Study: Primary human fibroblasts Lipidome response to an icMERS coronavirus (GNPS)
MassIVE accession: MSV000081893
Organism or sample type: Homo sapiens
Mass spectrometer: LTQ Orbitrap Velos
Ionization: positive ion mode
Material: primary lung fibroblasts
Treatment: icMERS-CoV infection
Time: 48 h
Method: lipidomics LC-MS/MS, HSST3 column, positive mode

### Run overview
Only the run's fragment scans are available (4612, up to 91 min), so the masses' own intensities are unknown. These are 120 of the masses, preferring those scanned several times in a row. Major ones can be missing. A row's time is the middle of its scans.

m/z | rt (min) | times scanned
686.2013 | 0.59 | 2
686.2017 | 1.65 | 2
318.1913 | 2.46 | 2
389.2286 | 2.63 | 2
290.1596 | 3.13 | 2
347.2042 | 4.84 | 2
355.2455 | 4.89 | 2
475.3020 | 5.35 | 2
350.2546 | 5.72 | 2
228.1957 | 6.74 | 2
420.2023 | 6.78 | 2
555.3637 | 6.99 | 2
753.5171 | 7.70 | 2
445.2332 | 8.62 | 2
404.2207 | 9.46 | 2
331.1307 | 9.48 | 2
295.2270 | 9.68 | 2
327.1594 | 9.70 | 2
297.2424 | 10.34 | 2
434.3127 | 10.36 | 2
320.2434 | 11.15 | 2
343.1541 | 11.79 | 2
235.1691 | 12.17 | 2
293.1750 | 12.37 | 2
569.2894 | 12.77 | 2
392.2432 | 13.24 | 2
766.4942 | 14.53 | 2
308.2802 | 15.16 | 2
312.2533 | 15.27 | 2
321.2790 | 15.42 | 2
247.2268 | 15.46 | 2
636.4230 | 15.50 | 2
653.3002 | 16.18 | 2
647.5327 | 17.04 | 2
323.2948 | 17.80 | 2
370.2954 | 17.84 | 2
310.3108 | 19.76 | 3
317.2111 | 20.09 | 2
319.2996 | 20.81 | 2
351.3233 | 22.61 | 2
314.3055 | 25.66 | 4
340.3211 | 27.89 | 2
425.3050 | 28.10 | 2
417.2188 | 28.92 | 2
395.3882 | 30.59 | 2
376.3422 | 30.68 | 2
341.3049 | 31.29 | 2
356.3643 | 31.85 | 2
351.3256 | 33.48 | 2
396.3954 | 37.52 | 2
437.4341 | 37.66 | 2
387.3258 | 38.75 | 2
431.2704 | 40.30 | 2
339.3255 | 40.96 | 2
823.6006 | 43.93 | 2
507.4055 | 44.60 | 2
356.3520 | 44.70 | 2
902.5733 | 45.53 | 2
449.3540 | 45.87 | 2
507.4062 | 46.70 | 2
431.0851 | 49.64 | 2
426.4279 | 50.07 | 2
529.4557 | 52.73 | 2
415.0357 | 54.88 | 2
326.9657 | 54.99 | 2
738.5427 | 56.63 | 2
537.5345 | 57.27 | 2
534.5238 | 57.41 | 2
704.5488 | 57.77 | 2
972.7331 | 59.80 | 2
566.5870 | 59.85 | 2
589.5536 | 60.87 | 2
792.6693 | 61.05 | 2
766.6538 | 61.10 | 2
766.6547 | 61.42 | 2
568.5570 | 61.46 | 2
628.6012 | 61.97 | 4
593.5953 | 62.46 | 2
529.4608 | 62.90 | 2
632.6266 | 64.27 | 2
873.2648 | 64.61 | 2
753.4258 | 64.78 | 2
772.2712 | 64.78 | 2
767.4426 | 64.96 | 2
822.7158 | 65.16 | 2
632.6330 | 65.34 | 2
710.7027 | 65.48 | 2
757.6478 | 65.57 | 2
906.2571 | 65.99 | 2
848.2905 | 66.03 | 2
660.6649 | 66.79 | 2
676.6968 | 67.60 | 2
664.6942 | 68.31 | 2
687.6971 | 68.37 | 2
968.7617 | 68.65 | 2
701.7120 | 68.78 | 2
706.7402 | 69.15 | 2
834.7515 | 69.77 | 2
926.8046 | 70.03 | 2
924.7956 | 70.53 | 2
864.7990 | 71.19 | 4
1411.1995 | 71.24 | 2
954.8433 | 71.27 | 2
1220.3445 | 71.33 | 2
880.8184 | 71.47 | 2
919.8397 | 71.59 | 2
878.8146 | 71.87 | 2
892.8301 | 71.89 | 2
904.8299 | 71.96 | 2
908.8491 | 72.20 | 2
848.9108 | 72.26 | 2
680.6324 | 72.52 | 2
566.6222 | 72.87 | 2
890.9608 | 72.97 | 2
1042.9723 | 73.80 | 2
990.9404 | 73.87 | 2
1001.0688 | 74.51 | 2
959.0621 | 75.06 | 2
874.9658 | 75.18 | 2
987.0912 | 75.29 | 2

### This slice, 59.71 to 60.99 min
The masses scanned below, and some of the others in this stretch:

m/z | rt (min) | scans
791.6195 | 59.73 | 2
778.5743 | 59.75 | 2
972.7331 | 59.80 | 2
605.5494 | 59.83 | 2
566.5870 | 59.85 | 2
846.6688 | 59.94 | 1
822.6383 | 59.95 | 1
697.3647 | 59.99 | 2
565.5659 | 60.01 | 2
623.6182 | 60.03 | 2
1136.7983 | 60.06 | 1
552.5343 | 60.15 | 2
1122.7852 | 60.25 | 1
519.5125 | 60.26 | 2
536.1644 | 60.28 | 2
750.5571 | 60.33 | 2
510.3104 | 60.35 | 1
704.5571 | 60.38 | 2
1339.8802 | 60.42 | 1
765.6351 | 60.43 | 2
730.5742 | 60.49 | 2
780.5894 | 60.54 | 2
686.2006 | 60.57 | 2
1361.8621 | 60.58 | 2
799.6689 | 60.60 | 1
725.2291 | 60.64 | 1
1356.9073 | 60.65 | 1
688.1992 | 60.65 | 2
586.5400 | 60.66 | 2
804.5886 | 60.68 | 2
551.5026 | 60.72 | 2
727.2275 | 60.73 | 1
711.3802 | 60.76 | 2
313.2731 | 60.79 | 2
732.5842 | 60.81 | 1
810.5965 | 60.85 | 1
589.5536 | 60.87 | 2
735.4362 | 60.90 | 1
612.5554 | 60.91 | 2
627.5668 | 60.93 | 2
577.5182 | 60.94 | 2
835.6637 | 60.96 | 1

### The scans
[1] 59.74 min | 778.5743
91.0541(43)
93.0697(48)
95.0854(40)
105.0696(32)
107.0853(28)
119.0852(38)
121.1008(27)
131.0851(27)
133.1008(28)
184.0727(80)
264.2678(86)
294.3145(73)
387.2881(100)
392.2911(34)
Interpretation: Composition C45H81NO7P+; not identified further. (p = 1.00).
Peak formulas, by exact mass: 91.0541 = C7H7+ | 93.0697 = C7H9+ | 95.0854 = C7H11+ | 105.0696 = C8H9+ | 107.0853 = C8H11+ | 119.0852 = C9H11+ | 121.1008 = C9H13+ | 131.0851 = C10H11+ | 133.1008 = C10H13+ | 184.0727 = C5H15NO4P+ | 264.2678 = C18H34N+ | 294.3145 = C20H40N+ | 387.2881 = C25H39O3+

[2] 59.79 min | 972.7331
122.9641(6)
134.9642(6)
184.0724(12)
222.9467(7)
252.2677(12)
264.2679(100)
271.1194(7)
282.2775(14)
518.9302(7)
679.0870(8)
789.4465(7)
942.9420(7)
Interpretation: C54H102NO13+; most likely C54H101NO13 as [M+H]+. No structure assigned. (p = 0.95). Likely class: Sphingolipids.
Peak formulas, by exact mass: 252.2677 = C17H34N+ | 264.2679 = C18H34N+ | 282.2775 = C18H36NO+

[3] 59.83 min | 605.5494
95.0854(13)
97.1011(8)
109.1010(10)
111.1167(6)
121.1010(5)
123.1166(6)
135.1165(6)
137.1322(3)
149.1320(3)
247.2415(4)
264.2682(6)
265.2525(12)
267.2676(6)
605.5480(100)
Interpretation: C39H73O4+; most likely C39H74O5 as [M+H-H2O]+. No structure assigned. (p = 0.94).
Peak formulas, by exact mass: 95.0854 = C7H11+ | 97.1011 = C7H13+ | 109.1010 = C8H13+ | 111.1167 = C8H15+ | 121.1010 = C9H13+ | 123.1166 = C9H15+ | 135.1165 = C10H15+ | 137.1322 = C10H17+ | 149.1320 = C11H17+ | 247.2415 = C18H31+ | 265.2525 = C18H33O+ | 267.2676 = C18H35O+ | 605.5480 = C39H73O4+ precursor

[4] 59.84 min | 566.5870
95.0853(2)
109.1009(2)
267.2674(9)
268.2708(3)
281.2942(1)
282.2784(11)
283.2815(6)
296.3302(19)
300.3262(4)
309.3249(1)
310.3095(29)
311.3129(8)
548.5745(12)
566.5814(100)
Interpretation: C37H76NO2+; most likely C37H75NO2 as [M+H]+. No structure assigned. (p = 0.85).
Peak formulas, by exact mass: 95.0853 = C7H11+ | 109.1009 = C8H13+ | 267.2674 = C18H35O+ | 282.2784 = C18H36NO+ | 296.3302 = C20H42N+ | 300.3262 = C19H42NO+ | 310.3095 = C20H40NO+ | 548.5745 = C37H74NO+ | 566.5814 = C37H76NO2+ precursor

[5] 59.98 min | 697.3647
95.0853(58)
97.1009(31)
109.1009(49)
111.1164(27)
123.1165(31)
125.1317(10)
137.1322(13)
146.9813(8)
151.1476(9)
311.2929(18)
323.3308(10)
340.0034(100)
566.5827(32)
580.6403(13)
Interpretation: Low-mass fragments fit 151.1476 C11H19+, 137.1322 C10H17+, 125.1317 C9H17+, 123.1165 C9H15+, 111.1164 C8H15+, 109.1009 C8H13+, 97.1009 C7H13+, 95.0853 C7H11+.

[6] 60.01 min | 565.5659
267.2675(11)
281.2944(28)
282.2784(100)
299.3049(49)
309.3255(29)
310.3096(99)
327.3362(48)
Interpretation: C36H73N2O2+; most likely C36H72N2O2 as [M+H]+. No structure assigned. (p = 0.99).
Candidates for C36H72N2O2 [M+H]+, with the chance of each: N-[2-(hexadecanoylamino)ethyl]octadecanamide, CCCCCCCCCCCCCCCCCC(=O)NCCNC(=O)CCCCCCCCCCCCCCC 0.53 | not listed 0.47
Peak formulas, by exact mass: 267.2675 = C18H35O+ | 281.2944 = C18H37N2+ | 282.2784 = C18H36NO+ | 299.3049 = C18H39N2O+ | 309.3255 = C20H41N2+ | 310.3096 = C20H40NO+ | 327.3362 = C20H43N2O+

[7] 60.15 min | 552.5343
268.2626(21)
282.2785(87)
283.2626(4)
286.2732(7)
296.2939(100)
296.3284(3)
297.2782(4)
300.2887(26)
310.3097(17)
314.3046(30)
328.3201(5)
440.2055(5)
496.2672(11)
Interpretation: C35H70NO3+; most likely C35H69NO3 as [M+H]+. No structure assigned. (p = 0.93).
Candidates for C35H69NO3 [M+H]+, with the chance of each: 2-(hexadecanoylamino)ethyl heptadecanoate, CCCCCCCCCCCCCCCCC(=O)OCCNC(=O)CCCCCCCCCCCCCCC 0.08 | N-hexadecanoyl-N-(2-hydroxypropyl)hexadecanamide, CCCCCCCCCCCCCCCC(=O)N(CC(C)O)C(=O)CCCCCCCCCCCCCCC 0.05 | not listed 0.87
Peak formulas, by exact mass: 268.2626 = C17H34NO+ | 282.2785 = C18H36NO+ | 286.2732 = C17H36NO2+ | 296.2939 = C19H38NO+ | 297.2782 = C19H37O2+ | 300.2887 = C18H38NO2+ | 310.3097 = C20H40NO+ | 314.3046 = C19H40NO2+ | 328.3201 = C20H42NO2+

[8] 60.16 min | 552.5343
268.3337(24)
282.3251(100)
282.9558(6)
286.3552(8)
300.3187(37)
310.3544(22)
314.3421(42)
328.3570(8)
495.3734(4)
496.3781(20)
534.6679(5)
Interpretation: Best ion formula, uncertain: C35H70NO3+. Some main peaks are unassigned, so the spectrum may be mixed.

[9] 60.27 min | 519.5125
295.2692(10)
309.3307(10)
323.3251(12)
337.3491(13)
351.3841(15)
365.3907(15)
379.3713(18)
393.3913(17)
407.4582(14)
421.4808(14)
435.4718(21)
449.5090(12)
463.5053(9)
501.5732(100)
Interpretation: Best ion formula, uncertain: C35H67O2+. A better scan would help confirm this. Some main peaks are unassigned, so the spectrum may be mixed.

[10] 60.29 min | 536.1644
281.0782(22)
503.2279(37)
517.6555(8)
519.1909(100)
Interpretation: Likely siloxane background ion. A better scan would help confirm this. (p = 0.93)

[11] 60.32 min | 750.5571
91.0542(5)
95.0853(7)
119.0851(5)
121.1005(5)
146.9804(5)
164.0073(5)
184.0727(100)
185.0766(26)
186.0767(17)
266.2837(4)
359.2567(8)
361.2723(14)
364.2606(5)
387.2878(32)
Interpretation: Low-mass fragments fit 119.0851 C9H11+, 95.0853 C7H11+.

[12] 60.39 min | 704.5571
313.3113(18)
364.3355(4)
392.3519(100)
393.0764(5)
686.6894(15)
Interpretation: Lipid PE O-34:1 (C39H78NO7P, [M+H]+); chains and positions are not fixed. A better scan would help confirm this. (p = 0.93).
Peak formulas, by exact mass: 313.3113 = C20H41O2+ | 392.3519 = C25H46NO2+

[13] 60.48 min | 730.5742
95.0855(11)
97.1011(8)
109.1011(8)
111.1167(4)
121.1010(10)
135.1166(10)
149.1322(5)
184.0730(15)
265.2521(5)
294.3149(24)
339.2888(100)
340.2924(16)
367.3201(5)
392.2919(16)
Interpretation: Composition C41H81NO7P+; not identified further. (p = 0.99). Likely class: Glycerophospholipids.
Peak formulas, by exact mass: 95.0855 = C7H11+ | 97.1011 = C7H13+ | 109.1011 = C8H13+ | 111.1167 = C8H15+ | 121.1010 = C9H13+ | 135.1166 = C10H15+ | 149.1322 = C11H17+ | 184.0730 = C5H15NO4P+ | 265.2521 = C18H33O+ | 294.3149 = C20H40N+ | 339.2888 = C21H39O3+ | 367.3201 = C23H43O3+

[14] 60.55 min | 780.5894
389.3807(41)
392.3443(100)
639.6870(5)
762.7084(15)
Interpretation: Best ion formula, uncertain: C45H83NO7P+. A better scan would help confirm this. (p = 0.66)

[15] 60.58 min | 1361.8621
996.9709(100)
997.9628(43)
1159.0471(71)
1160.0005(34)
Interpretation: [M+Na]+ of C68H126N2O23; a weak lead is CCCCCCCCCCCCCC=CC(O)C(COC1OC(CO)C(OC2OC(CO)C(OC3OC(CO)C(O)C(O)C3NC(C)=O)C(OC3OC(CO)C(O)C(O)C3O)C2O)C(O)C1O)NC(=O)CCCCCCCCCCCCCCCCCCCCCCC or something close to it. A better scan would help confirm this. (p = 0.51)

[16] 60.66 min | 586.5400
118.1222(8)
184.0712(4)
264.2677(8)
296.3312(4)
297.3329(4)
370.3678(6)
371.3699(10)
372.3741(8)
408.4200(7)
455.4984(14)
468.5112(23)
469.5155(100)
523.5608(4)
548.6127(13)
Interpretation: Best ion formula, uncertain: C35H72NO5+. A better scan would help confirm this.

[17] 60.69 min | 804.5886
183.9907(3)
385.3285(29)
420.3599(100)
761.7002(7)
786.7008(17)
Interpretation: Composition C47H83NO7P+; not identified further. A better scan would help confirm this. (p = 0.98).
Peak formulas, by exact mass: 385.3285 = C23H45O4+

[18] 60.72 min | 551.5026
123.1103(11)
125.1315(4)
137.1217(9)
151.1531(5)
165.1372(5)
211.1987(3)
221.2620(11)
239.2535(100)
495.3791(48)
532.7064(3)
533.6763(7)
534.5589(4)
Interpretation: Composition C35H67O4+; not identified further. A better scan would help confirm this.

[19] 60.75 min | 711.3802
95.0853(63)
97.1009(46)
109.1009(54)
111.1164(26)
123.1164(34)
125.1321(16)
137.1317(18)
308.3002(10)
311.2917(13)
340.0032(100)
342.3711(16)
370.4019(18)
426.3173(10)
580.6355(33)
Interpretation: Low-mass fragments fit 137.1317 C10H17+, 125.1321 C9H17+, 123.1164 C9H15+, 111.1164 C8H15+, 109.1009 C8H13+, 97.1009 C7H13+, 95.0853 C7H11+.

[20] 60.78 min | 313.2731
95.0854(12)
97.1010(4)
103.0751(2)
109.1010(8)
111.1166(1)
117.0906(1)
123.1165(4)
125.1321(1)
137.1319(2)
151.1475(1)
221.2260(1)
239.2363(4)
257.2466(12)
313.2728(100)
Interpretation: Probably MG 16:0, C19H38O4, as [M+H-H2O]+. (p = 0.74).
Peak formulas, by exact mass: 95.0854 = C7H11+ | 97.1010 = C7H13+ | 103.0751 = C5H11O2+ | 109.1010 = C8H13+ | 111.1166 = C8H15+ | 117.0906 = C6H13O2+ | 123.1165 = C9H15+ | 125.1321 = C9H17+ | 137.1319 = C10H17+ | 151.1475 = C11H19+ | 221.2260 = C16H29+ | 239.2363 = C16H31O+ | 257.2466 = C16H33O2+ | 313.2728 = C19H37O3+ precursor

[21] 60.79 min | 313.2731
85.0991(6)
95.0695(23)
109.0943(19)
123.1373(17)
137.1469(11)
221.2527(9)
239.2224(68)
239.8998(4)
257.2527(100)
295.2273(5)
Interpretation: Best ion formula, uncertain: C19H37O3+. A better scan would help confirm this. Some main peaks are unassigned, so the spectrum may be mixed.

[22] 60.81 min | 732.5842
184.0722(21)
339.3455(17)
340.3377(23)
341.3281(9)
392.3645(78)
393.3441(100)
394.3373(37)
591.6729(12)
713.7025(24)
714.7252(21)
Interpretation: Composition C41H83NO7P+; not identified further. A better scan would help confirm this. Some main peaks are unassigned, so the spectrum may be mixed.

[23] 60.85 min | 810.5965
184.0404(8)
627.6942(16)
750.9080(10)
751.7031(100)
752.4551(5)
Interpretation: Best ion formula, uncertain: C46H85NO8P+. Some main peaks are unassigned, so the spectrum may be mixed.

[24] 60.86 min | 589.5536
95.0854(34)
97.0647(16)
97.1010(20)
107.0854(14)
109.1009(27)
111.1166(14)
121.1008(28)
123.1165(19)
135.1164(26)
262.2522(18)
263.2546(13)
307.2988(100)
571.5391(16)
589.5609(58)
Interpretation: Formula candidates: C39H73O3+ 0.90. Assuming C39H73O3+: fragments: 571.5391 C39H71O2+, 307.2988 C21H39O+, 135.1164 C10H15+, 123.1165 C9H15+, 121.1008 C9H13+, 111.1166 C8H15+, 109.1009 C8H13+, 107.0854 C8H11+, 97.1010 C7H13+, 97.0647 C6H9O+, 95.0854 C7H11+.

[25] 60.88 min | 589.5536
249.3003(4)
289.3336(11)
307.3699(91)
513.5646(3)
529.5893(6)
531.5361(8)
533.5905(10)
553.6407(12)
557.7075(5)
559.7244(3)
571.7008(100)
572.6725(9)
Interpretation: Composition C39H73O3+; not identified further. A better scan would help confirm this. Some main peaks are unassigned, so the spectrum may be mixed.

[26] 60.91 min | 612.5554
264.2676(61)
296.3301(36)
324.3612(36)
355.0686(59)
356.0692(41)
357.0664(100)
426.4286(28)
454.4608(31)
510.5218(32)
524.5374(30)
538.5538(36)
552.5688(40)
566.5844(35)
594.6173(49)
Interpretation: Best ion formula, uncertain: C37H74NO5+. A better scan would help confirm this. (p = 0.73).
Peak formulas, by exact mass: 264.2676 = C18H34N+ | 296.3301 = C20H42N+ | 324.3612 = C22H46N+ | 426.4286 = C27H56NO2+ | 454.4608 = C29H60NO2+ | 510.5218 = C33H68NO2+ | 524.5374 = C34H70NO2+ | 538.5538 = C35H72NO2+

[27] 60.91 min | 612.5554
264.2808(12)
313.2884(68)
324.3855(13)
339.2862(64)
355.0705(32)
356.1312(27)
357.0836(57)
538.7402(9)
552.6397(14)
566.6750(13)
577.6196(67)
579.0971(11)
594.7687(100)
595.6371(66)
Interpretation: Best ion formula, uncertain: C37H74NO5+. Some main peaks are unassigned, so the spectrum may be mixed.

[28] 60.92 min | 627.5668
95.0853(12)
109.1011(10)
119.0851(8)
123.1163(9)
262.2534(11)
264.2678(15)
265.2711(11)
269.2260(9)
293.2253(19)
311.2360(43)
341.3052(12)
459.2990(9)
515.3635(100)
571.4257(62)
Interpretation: Low-mass fragments fit 123.1163 C9H15+, 119.0851 C9H11+, 109.1011 C8H13+, 95.0853 C7H11+.

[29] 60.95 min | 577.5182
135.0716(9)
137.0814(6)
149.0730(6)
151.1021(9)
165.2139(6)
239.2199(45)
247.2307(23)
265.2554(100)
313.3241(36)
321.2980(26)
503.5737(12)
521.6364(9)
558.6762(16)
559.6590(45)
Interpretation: Best ion formula, uncertain: C37H69O4+. A better scan would help confirm this.

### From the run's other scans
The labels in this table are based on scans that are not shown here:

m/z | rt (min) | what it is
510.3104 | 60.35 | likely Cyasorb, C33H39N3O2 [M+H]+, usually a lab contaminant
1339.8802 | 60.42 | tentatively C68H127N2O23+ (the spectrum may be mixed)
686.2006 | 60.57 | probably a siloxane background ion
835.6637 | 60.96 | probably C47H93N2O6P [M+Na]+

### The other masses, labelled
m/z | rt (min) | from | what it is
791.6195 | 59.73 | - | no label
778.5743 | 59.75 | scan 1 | C45H81NO7P+
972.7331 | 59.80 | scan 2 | probably C54H101NO13 [M+H]+
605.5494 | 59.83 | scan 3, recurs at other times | probably C39H74O5 [M+H-H2O]+ (perhaps background, or a peak's tail)
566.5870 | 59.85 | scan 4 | probably C37H75NO2 [M+H]+
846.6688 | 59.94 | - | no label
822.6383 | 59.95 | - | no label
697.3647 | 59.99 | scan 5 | no label
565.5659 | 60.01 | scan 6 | probably C36H72N2O2 [M+H]+
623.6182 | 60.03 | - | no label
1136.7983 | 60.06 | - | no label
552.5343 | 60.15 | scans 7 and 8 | probably C35H69NO3 [M+H]+
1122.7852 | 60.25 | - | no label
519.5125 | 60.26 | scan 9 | tentatively C35H67O2+ (the spectrum may be mixed)
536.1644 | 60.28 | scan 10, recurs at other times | probably a siloxane background ion (perhaps background, or a peak's tail)
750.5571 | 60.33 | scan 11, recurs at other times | no label (perhaps background, or a peak's tail)
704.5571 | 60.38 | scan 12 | likely PE O-34:1, C39H78NO7P [M+H]+
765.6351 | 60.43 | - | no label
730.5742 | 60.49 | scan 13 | C41H81NO7P+
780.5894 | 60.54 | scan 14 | tentatively C45H83NO7P+
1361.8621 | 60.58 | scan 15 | tentatively CCCCCCCCCCCCCC=CC(O)C(COC1OC(CO)C(OC2OC(CO)C(OC3OC(CO)C(O)C(O)C3NC(C)=O)C(OC3OC(CO)C(O)C(O)C3O)C2O)C(O)C1O)NC(=O)CCCCCCCCCCCCCCCCCCCCCCC or an isomer, C68H126N2O23 [M+Na]+
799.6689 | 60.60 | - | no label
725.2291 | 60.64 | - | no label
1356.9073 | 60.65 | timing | probably [M+NH4]+ of the molecule that gives 1361.8621 (C68H126N2O23)
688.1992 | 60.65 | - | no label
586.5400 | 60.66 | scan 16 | tentatively C35H72NO5+
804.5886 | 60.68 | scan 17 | probably C47H83NO7P+
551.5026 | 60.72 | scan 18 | probably C35H67O4+
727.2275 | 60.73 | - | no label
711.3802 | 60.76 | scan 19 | no label
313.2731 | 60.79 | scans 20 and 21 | likely MG 16:0, C19H38O4 [M+H-H2O]+
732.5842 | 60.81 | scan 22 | probably C41H83NO7P+ (the spectrum may be mixed)
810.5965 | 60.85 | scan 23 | tentatively C46H85NO8P+ (the spectrum may be mixed)
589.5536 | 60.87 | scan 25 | probably C39H73O3+ (the spectrum may be mixed)
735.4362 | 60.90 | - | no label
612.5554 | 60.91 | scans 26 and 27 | tentatively C37H74NO5+
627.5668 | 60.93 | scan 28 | no label
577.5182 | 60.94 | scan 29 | tentatively C37H69O4+

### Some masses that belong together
- At 60.58 min, 2 masses probably come from one molecule, tentatively CCCCCCCCCCCCCC=CC(O)C(COC1OC(CO)C(OC2OC(CO)C(OC3OC(CO)C(O)C(O)C3NC(C)=O)C(OC3OC(CO)C(O)C(O)C3O)C2O)C(O)C1O)NC(=O)CCCCCCCCCCCCCCCCCCCCCCC or an isomer (C68H126N2O23): 1361.8621 [M+Na]+ and 1356.9073 [M+NH4]+.